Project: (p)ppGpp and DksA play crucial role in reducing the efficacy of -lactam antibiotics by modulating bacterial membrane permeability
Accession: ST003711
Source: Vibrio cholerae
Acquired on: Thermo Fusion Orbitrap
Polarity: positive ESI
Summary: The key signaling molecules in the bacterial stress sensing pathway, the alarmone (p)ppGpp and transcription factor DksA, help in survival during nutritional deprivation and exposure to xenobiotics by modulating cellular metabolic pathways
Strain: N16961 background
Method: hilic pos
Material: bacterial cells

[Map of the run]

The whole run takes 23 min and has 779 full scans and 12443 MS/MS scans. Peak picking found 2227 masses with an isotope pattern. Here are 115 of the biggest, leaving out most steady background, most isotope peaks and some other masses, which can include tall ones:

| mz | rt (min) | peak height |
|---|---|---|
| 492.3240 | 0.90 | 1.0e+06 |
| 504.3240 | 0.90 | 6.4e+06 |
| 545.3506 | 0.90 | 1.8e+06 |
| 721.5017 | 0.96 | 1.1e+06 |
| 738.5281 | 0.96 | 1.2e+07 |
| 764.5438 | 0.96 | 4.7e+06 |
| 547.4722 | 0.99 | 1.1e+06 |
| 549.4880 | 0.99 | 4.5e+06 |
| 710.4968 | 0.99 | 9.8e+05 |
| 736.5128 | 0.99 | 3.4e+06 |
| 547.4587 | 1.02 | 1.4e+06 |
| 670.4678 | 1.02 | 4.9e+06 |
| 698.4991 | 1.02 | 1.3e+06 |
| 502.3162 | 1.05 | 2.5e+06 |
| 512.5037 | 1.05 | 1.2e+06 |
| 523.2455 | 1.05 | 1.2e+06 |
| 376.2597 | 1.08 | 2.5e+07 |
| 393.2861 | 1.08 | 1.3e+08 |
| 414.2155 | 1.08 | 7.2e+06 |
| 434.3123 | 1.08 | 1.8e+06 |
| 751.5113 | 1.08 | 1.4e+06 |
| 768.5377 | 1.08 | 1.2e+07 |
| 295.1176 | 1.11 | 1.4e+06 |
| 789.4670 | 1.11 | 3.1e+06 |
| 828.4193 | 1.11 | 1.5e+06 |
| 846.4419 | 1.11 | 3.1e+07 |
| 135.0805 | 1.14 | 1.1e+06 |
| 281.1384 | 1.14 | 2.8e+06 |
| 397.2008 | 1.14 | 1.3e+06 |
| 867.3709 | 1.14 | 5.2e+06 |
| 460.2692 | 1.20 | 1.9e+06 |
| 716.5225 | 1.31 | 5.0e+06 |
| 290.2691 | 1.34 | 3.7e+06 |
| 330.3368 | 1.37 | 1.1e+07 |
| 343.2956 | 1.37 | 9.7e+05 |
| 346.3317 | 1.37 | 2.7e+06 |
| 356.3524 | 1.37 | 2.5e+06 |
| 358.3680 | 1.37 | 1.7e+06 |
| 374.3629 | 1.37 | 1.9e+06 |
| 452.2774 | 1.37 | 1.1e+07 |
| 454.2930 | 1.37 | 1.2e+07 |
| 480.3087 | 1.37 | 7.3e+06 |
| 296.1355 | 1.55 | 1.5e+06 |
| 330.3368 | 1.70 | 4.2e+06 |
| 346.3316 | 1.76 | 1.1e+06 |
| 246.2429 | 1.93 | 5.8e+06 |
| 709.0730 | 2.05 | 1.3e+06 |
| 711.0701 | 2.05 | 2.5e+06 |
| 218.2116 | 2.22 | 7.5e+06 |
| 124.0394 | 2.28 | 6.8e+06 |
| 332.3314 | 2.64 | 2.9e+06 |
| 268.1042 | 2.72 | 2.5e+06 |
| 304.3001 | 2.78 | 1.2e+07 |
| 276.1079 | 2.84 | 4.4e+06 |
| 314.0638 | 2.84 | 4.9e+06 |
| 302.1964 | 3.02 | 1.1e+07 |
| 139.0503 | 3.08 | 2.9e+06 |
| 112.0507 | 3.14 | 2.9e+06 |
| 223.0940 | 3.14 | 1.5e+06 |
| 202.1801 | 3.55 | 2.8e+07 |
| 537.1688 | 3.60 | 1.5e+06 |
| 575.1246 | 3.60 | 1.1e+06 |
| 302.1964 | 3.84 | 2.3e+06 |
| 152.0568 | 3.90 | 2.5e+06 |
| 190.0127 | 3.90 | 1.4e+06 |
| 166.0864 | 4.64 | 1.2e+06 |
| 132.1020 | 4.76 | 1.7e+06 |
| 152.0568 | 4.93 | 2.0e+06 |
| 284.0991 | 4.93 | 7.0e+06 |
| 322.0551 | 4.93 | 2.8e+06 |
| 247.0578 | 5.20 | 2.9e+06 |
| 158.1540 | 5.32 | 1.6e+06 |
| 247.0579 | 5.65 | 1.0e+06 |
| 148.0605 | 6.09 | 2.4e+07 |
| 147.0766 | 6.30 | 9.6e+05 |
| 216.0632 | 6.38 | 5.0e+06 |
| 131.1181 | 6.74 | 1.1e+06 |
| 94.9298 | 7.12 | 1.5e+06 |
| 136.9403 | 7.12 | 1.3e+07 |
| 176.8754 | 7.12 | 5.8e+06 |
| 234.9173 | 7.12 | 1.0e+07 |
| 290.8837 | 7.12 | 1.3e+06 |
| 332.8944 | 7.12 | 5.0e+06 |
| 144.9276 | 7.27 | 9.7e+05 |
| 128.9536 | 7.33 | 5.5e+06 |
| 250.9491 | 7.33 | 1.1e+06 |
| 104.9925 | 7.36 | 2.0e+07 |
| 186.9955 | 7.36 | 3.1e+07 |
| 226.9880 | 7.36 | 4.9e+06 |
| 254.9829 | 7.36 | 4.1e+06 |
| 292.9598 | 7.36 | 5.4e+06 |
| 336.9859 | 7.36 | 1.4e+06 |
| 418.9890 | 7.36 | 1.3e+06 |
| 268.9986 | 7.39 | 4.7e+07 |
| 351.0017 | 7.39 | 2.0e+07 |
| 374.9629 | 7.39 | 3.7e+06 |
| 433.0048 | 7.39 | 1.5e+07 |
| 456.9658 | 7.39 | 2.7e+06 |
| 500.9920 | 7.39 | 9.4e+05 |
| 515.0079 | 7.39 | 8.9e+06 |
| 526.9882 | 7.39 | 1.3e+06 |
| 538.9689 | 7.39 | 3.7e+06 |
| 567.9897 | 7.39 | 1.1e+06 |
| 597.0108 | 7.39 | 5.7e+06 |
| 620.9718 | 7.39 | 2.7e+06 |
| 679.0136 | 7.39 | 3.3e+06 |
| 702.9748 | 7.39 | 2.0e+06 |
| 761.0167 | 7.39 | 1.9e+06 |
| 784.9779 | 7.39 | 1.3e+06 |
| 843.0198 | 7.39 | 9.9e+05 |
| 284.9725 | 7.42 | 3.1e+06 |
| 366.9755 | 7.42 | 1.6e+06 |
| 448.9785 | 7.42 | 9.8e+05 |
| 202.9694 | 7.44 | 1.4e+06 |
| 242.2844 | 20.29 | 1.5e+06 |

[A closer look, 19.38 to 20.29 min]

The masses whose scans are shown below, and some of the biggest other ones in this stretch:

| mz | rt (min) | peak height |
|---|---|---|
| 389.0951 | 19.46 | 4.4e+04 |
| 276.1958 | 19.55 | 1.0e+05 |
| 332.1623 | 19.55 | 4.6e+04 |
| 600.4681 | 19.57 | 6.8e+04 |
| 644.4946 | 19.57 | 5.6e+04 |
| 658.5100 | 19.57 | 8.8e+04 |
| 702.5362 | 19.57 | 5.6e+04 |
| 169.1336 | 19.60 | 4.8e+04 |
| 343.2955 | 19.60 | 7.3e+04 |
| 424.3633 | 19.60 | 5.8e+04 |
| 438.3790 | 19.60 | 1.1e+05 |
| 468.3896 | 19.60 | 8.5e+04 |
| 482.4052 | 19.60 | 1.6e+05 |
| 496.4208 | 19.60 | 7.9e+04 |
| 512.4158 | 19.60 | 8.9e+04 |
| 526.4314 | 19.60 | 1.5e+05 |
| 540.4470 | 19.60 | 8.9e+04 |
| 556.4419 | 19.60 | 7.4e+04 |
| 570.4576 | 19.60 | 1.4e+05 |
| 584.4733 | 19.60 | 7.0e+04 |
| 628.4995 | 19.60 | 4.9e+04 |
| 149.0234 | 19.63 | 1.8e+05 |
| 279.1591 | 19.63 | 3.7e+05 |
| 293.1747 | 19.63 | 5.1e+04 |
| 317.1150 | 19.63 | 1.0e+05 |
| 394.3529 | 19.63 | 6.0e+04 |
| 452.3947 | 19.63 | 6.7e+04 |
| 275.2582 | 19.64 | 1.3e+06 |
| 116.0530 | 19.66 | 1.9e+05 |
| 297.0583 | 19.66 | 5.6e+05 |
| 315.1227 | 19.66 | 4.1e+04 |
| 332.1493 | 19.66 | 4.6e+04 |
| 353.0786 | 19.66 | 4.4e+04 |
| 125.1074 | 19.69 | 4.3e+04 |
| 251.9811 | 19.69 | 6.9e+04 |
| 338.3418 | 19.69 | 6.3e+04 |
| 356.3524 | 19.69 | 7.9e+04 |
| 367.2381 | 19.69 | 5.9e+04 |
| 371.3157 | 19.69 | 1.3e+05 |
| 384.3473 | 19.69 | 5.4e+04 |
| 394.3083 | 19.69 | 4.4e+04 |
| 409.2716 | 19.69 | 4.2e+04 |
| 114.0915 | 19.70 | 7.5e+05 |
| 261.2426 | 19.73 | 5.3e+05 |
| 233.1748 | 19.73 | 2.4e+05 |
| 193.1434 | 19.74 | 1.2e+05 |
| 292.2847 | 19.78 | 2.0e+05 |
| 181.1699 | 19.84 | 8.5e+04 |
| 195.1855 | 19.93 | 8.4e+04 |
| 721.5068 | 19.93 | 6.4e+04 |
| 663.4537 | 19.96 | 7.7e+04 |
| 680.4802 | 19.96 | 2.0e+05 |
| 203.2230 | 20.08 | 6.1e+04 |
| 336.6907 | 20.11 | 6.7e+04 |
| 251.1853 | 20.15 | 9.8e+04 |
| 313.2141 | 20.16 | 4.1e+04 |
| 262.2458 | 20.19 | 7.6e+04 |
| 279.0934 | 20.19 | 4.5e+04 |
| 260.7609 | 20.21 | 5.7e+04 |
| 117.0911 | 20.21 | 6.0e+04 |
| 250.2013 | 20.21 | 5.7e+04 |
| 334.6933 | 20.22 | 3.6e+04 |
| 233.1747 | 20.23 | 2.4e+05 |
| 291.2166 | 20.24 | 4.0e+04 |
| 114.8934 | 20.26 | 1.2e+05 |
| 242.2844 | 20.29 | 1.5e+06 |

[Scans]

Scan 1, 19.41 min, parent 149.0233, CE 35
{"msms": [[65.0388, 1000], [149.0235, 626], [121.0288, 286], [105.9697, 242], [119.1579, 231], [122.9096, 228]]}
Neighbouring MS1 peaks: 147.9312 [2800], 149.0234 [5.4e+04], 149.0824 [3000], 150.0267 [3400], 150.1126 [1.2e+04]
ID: The ion is C8H5O3+. May be an in-source fragment.
Annotated peaks:
- m/z 149.0235 precursor
- m/z 121.0288 C7H5O2+ loss of CO
- m/z 65.0388 C5H5+ loss of C3O3

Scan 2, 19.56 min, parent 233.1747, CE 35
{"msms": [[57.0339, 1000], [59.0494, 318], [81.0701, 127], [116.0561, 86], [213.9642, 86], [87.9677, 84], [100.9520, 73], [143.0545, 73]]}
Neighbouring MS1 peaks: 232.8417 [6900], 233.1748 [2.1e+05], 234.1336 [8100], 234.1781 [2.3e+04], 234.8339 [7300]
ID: The ion is C12H25O4+.
Ranked candidates:
- C=CCOCC(C)OCC(C)OCC(C)O as [M+H]+, p=5%
- Tetrapropylene glycol, CC(O)COC(C)COC(C)COC(C)CO as [M+H-H2O]+, p=5%
- not listed, p=90%
Annotated peaks:
- m/z 81.0701 C6H9+
- m/z 59.0494 C3H7O+
- m/z 57.0339 C3H5O+

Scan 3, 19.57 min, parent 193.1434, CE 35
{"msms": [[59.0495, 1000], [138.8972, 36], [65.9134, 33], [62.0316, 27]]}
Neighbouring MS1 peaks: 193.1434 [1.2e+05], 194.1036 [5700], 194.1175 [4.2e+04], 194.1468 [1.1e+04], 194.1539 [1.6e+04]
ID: The ion is C9H21O4+.
Annotated peaks:
- m/z 59.0495 C3H7O+

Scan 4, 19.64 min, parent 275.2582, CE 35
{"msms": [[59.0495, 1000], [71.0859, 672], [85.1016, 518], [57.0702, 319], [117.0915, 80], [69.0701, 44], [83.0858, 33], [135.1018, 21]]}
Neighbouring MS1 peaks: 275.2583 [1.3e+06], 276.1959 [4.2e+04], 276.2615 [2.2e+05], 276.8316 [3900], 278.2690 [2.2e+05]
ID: Likely formula C16H34O3 ([M+H]+, ion C16H35O3+).
Ranked candidates for C16H34O3 [M+H]+:
- 1-(1-decoxypropan-2-yloxy)propan-2-ol, CCCCCCCCCCOCC(C)OCC(C)O, p=11%
- CC(C)CCCC(C)CCOCC(C)OCC(C)O (in silico), p=8%
- not listed, p=81%
Annotated peaks:
- m/z 117.0915 C6H13O2+
- m/z 85.1016 C6H13+
- m/z 71.0859 C5H11+
- m/z 69.0701 C5H9+
- m/z 59.0495 C3H7O+
- m/z 57.0702 C4H9+

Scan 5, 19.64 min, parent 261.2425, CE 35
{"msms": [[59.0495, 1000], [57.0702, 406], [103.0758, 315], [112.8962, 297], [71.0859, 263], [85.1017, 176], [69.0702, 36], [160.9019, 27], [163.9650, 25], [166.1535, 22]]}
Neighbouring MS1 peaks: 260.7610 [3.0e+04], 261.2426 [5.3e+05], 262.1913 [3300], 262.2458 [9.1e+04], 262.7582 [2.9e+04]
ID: Likely formula C15H32O3 ([M+H]+, ion C15H33O3+). Class: Organooxygen compounds.
Ranked candidates for C15H32O3 [M+H]+:
- 1-[2-(2-methoxyethoxy)ethoxy]decane, CCCCCCCCCCOCCOCCOC, p=45%
- not listed, p=55%
Annotated peaks:
- m/z 103.0758 C5H11O2+
- m/z 85.1017 C6H13+
- m/z 71.0859 C5H11+
- m/z 59.0495 C3H7O+
- m/z 57.0702 C4H9+

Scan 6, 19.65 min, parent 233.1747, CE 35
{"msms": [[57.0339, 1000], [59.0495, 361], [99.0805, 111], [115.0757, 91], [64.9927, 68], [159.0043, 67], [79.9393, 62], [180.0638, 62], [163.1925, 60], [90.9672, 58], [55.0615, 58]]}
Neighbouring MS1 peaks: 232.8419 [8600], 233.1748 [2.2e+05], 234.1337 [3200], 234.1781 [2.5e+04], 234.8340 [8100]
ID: The ion is C12H25O4+.
Ranked candidates:
- C=CCOCC(C)OCC(C)OCC(C)O as [M+H]+, p=15%
- Tetrapropylene glycol, CC(O)COC(C)COC(C)COC(C)CO as [M+H-H2O]+, p=5%
- not listed, p=80%
Annotated peaks:
- m/z 115.0757 C6H11O2+
- m/z 99.0805 C6H11O+
- m/z 59.0495 C3H7O+
- m/z 57.0339 C3H5O+

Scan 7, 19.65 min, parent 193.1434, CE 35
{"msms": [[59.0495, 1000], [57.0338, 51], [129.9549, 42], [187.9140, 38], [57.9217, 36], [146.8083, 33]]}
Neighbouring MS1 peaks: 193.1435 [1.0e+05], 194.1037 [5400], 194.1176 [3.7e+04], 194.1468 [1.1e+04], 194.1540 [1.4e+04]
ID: The ion is C9H21O4+.
Ranked candidates for C9H20O4 [M+H]+:
- 2-[2-(2-hydroxypropoxy)propoxy]propan-1-ol, CC(O)COC(C)COC(C)CO, p=26%
- 3-[3-(3-hydroxypropoxy)propoxy]propan-1-ol, OCCCOCCCOCCCO, p=12%
- CC(CO)OCCCOCCCO (in silico), p=3%
- not listed, p=59%
Annotated peaks:
- m/z 59.0495 C3H7O+
- m/z 57.0338 C3H5O+

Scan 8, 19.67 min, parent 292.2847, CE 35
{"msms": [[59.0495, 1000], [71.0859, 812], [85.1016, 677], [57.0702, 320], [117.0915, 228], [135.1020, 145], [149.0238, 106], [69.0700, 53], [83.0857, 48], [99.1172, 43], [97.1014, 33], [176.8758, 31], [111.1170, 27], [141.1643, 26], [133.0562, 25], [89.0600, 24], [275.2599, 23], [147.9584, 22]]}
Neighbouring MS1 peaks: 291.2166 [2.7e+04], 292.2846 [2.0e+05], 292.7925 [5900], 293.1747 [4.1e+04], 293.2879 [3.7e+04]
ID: Likely formula C16H34O3 ([M+NH4]+, ion C16H38NO3+).
Annotated peaks:
- m/z 135.1020 C6H15O3+
- m/z 117.0915 C6H13O2+
- m/z 99.1172 C7H15+
- m/z 85.1016 C6H13+
- m/z 83.0857 C6H11+
- m/z 71.0859 C5H11+
- m/z 69.0700 C5H9+
- m/z 59.0495 C3H7O+
- m/z 57.0702 C4H9+

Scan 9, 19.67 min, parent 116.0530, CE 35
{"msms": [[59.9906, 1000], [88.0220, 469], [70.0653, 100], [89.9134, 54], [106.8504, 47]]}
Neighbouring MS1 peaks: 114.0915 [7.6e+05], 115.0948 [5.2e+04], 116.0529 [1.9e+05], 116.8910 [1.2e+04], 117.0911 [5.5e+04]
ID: The ion is C5H10NS+.
Annotated peaks:
- m/z 88.0220 C3H6NS+ loss of C2H4
- m/z 70.0653 C4H8N+ loss of CH2S
- m/z 59.9906 CH2NS+ loss of C4H8

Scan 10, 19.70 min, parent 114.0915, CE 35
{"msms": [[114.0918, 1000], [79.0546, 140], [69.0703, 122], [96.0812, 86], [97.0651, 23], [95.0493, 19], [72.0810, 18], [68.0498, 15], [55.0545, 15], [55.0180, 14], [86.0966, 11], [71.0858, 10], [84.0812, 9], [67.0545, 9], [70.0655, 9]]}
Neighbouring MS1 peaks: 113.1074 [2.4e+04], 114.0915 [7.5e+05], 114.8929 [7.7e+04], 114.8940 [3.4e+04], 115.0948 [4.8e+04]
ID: The ion is C6H12NO+.
Annotated peaks:
- m/z 114.0918 precursor
- m/z 97.0651 C6H9O+ loss of NH3
- m/z 96.0812 C6H10N+ loss of H2O
- m/z 86.0966 C5H12N+ loss of CO
- m/z 84.0812 C5H10N+ loss of CH2O
- m/z 79.0546 C6H7+ loss of H2O + NH3
- m/z 72.0810 C4H10N+ loss of C2H2O
- m/z 71.0858 C5H11+ loss of HNCO
- m/z 70.0655 C4H8N+ loss of C2H4O
- m/z 69.0703 C5H9+ loss of CH3NO
- m/z 68.0498 C4H6N+ loss of C2H6O
- m/z 67.0545 C5H7+ loss of CH5NO
- m/z 55.0545 C4H7+ loss of C2H5NO
- m/z 55.0180 C3H3O+ loss of C3H9N

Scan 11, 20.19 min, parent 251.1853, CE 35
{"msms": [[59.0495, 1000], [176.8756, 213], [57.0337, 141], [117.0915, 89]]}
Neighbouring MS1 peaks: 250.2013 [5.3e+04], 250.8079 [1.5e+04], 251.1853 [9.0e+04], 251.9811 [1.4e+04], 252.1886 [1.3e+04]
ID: Tentatively Tetrapropylene glycol, CC(O)COC(C)COC(C)COC(C)CO (C12H26O5, [M+H]+). Class: Organooxygen compounds.
Ranked candidates for C12H26O5 [M+H]+:
- Tetrapropylene glycol, CC(O)COC(C)COC(C)COC(C)CO, p=53%
- CC(O)COC(C)COCC(C)OCC(C)O, p=6%
- 1-[2-[2-(2-hydroxypropoxy)propoxy]propoxy]propan-2-ol, CC(O)COCC(C)OCC(C)OCC(C)O, p=5%
- CC(O)COCC(C)OC(C)COCC(C)O, p=5%
- 3-[3-[3-(3-hydroxypropoxy)propoxy]propoxy]propan-1-ol, OCCCOCCCOCCCOCCCO, p=5%
- not listed, p=26%
Annotated peaks:
- m/z 117.0915 C6H13O2+
- m/z 59.0495 C3H7O+
- m/z 57.0337 C3H5O+

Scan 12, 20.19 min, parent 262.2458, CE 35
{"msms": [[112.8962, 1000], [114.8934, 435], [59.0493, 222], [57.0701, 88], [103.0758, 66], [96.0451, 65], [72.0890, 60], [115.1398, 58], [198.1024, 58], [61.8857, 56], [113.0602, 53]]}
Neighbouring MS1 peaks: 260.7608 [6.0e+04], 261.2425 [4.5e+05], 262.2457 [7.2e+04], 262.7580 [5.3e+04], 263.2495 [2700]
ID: The ion is C15H33O3+. What was isolated is the M+1 isotope of that ion.

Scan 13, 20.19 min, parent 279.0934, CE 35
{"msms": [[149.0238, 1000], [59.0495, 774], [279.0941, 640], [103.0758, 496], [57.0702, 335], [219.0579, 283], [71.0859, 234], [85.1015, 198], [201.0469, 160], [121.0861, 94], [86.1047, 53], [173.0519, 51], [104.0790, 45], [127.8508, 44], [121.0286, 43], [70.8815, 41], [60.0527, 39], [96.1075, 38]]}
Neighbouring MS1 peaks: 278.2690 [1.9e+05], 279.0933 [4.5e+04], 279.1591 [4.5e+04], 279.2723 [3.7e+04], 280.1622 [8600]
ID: Best ion formula, uncertain: C18H16OP+. The spectrum may be mixed.

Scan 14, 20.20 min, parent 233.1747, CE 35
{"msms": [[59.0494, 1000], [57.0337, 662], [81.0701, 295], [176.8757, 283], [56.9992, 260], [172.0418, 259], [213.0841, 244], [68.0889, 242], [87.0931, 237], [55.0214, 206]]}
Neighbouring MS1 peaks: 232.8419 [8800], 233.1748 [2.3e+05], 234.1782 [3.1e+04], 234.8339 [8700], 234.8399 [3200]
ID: Best ion formula, uncertain: C12H25O4+.
Ranked candidates:
- Tetrapropylene glycol, CC(O)COC(C)COC(C)COC(C)CO as [M+H-H2O]+, p=8%
- CC=COC(C)COCC(C)OCC(C)O as [M+H]+ (in silico), p=5%
- not listed, p=87%
Annotated peaks:
- m/z 81.0701 C6H9+
- m/z 59.0494 C3H7O+
- m/z 57.0337 C3H5O+

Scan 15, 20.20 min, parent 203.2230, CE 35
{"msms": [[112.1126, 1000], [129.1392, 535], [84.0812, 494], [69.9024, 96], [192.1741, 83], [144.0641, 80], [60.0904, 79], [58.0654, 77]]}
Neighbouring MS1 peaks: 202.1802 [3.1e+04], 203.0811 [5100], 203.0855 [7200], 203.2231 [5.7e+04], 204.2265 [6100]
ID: The ion is C10H27N4+. Class: Organonitrogen compounds. A better scan would help confirm this.
Annotated peaks:
- m/z 129.1392 C7H17N2+ loss of C3H10N2
- m/z 84.0812 C5H10N+
- m/z 58.0654 C3H8N+

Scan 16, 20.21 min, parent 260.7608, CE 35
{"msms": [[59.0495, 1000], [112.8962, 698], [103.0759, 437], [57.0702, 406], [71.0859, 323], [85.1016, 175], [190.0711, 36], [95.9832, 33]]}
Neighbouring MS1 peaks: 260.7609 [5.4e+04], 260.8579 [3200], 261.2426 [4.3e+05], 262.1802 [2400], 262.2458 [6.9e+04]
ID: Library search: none. Formula: undetermined. The spectrum may be mixed.

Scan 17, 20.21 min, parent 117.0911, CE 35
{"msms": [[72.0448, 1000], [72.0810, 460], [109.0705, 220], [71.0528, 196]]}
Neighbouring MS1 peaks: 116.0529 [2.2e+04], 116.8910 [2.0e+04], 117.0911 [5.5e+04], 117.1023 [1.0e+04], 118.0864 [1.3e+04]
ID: Best ion formula, uncertain: C6H13O2+. Much of the strong signal is not assigned to this ion.

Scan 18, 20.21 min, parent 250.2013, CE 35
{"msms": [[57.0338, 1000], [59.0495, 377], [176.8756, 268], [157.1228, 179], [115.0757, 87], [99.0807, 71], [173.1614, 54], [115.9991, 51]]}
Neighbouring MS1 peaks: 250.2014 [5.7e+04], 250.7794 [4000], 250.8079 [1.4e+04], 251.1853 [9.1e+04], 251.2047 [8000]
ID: Best ion formula, uncertain: C12H28NO4+.
Ranked candidates for C12H24O4 [M+NH4]+:
- C=CCOCC(C)OCC(C)OCC(C)O, p=31%
- 2-[2-(2-prop-2-enoxypropoxy)propoxy]propan-1-ol, C=CCOC(C)COC(C)COC(C)CO, p=5%
- not listed, p=64%
Annotated peaks:
- m/z 157.1228 C9H17O2+
- m/z 115.0757 C6H11O2+
- m/z 99.0807 C6H11O+
- m/z 59.0495 C3H7O+
- m/z 57.0338 C3H5O+

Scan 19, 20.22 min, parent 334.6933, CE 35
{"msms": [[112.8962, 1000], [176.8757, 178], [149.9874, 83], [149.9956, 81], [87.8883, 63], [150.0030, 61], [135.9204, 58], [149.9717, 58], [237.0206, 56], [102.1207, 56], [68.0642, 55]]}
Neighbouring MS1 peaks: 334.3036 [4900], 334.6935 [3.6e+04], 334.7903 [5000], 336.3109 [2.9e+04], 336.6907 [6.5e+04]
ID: Likely inorganic or metal-containing ion.

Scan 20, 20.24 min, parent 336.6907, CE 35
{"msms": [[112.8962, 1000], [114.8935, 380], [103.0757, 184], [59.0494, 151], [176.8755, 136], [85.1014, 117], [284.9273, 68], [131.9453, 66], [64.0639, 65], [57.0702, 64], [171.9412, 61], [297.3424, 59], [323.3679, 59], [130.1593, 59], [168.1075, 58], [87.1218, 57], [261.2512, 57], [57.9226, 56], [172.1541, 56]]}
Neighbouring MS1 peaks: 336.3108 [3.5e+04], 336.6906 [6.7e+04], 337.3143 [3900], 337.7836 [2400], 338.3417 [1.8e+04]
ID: Likely inorganic or metal-containing ion.

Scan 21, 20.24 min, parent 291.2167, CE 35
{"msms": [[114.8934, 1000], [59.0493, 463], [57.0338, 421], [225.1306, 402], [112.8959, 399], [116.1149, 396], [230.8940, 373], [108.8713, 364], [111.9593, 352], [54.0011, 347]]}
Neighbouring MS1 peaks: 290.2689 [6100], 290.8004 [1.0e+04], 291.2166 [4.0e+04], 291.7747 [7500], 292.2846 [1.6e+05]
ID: Best ion formula, uncertain: C15H31O5+. A better scan would help confirm this. Much of the strong signal is not assigned to this ion.

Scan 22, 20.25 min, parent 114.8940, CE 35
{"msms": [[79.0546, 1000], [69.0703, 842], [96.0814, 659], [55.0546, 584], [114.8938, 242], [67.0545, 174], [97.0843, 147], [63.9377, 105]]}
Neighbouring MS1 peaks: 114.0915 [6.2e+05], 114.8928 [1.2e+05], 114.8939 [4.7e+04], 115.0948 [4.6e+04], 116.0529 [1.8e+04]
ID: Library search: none. Formula: undetermined.

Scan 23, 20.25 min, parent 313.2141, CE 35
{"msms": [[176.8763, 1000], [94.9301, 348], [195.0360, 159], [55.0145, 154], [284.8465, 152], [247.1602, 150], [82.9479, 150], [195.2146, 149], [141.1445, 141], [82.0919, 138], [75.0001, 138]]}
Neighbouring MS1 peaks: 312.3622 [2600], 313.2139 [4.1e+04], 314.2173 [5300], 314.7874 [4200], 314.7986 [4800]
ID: The ion is C16H34KO3+. This ion alone may not settle the call. Much of the strong signal is not assigned to this ion.

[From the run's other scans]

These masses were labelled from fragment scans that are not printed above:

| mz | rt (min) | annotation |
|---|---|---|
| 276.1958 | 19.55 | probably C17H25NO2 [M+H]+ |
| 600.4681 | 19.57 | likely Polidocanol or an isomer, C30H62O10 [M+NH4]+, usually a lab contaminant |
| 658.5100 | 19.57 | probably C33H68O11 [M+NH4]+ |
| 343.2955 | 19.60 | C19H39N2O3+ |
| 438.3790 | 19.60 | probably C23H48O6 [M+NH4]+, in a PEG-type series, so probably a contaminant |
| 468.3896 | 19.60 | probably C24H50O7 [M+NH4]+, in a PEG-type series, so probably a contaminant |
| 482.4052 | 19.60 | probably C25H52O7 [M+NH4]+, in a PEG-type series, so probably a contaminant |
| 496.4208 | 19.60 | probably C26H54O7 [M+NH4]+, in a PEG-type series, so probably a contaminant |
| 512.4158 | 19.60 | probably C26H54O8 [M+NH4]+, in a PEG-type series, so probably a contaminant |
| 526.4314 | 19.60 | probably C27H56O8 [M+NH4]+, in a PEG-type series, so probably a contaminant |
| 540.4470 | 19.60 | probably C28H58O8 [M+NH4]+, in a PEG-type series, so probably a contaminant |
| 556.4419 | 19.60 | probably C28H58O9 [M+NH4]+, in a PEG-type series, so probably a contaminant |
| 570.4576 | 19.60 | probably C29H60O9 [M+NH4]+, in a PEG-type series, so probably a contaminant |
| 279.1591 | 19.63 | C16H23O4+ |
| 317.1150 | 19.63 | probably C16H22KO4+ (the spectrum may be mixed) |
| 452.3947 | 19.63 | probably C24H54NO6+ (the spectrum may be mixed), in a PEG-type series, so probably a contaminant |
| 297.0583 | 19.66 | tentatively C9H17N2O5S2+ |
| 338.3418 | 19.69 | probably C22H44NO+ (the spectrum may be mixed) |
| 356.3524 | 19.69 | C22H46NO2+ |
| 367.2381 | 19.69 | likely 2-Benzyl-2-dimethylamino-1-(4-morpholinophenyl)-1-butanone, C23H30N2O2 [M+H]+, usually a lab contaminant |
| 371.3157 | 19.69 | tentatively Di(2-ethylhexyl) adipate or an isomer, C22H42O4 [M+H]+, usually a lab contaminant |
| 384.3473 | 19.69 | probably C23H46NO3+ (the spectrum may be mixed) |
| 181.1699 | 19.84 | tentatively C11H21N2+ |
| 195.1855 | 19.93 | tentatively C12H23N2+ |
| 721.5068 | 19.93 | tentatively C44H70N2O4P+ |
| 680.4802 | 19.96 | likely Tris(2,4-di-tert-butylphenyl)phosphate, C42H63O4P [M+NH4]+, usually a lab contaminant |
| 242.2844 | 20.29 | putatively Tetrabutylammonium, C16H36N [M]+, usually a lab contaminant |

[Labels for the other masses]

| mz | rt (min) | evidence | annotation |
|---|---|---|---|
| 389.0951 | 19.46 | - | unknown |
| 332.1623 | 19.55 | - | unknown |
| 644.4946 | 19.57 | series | likely an ethoxylated polymer, one of a series 44.026 Da apart in neutral mass |
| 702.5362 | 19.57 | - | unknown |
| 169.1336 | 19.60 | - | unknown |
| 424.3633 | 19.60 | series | likely an ethoxylated polymer, one of a series 44.026 Da apart in neutral mass |
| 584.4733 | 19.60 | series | likely an ethoxylated polymer, one of a series 44.026 Da apart in neutral mass |
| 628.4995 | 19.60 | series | likely an ethoxylated polymer, one of a series 44.026 Da apart in neutral mass |
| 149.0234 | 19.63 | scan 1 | C8H5O3+ |
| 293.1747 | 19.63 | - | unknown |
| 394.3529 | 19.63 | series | likely an ethoxylated polymer, one of a series 44.026 Da apart in neutral mass |
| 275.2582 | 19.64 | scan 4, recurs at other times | probably C16H34O3 [M+H]+ (perhaps background, or a peak's tail) |
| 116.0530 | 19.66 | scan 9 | C5H10NS+ |
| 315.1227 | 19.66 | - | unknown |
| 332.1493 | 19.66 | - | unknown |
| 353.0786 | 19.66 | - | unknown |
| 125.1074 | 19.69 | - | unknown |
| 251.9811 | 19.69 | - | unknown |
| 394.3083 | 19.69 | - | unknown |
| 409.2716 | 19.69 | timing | probably [M+K]+ of the molecule that gives 371.3157 (tentatively Di(2-ethylhexyl) adipate or an isomer), usually a lab contaminant |
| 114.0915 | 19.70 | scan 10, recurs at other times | C6H12NO+ (perhaps background, or a peak's tail) |
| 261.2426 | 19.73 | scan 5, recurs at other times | probably C15H32O3 [M+H]+ (perhaps background, or a peak's tail) |
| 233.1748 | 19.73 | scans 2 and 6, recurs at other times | C12H25O4+ (perhaps background, or a peak's tail) |
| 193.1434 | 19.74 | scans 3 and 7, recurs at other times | C9H21O4+ (perhaps background, or a peak's tail) |
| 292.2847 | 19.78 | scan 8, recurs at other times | probably C16H34O3 [M+NH4]+ (perhaps background, or a peak's tail) |
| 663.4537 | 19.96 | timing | probably [M+H]+ of the molecule that gives 680.4802 (likely Tris(2,4-di-tert-butylphenyl)phosphate), usually a lab contaminant |
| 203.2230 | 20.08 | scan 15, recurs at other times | probably C10H27N4+ (perhaps background, or a peak's tail) |
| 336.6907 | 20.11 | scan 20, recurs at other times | probably an inorganic or metal-containing ion (perhaps background, or a peak's tail) |
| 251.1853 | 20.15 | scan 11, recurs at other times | tentatively Tetrapropylene glycol, C12H26O5 [M+H]+, usually a lab contaminant (perhaps background, or a peak's tail) |
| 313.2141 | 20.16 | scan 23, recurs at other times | probably C16H34KO3+ (the spectrum may be mixed) (perhaps background, or a peak's tail) |
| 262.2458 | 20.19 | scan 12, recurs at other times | perhaps an isotope peak of C15H33O3+ (perhaps background, or a peak's tail) |
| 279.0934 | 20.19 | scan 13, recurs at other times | tentatively C18H16OP+ (the spectrum may be mixed) (perhaps background, or a peak's tail) |
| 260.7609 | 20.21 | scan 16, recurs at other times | unknown (perhaps background, or a peak's tail) |
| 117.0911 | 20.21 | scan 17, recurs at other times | tentatively C6H13O2+ (the spectrum may be mixed) (perhaps background, or a peak's tail) |
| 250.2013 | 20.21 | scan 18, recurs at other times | tentatively C12H28NO4+ (perhaps background, or a peak's tail) |
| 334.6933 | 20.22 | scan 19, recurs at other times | probably an inorganic or metal-containing ion (perhaps background, or a peak's tail) |
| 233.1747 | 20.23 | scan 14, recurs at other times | tentatively C12H25O4+ (perhaps background, or a peak's tail) |
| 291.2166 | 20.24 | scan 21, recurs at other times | tentatively C15H31O5+ (the spectrum may be mixed) (perhaps background, or a peak's tail) |
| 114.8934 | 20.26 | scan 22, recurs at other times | unknown (perhaps background, or a peak's tail) |

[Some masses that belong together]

- At 19.69 min, 2 masses probably come from one molecule, tentatively Di(2-ethylhexyl) adipate or an isomer (C22H42O4), usually a lab contaminant: 371.3157 [M+H]+ and 409.2716 [M+K]+.
- At 19.96 min, 2 masses probably come from one molecule, likely Tris(2,4-di-tert-butylphenyl)phosphate (C42H63O4P), usually a lab contaminant: 680.4802 [M+NH4]+ and 663.4537 [M+H]+.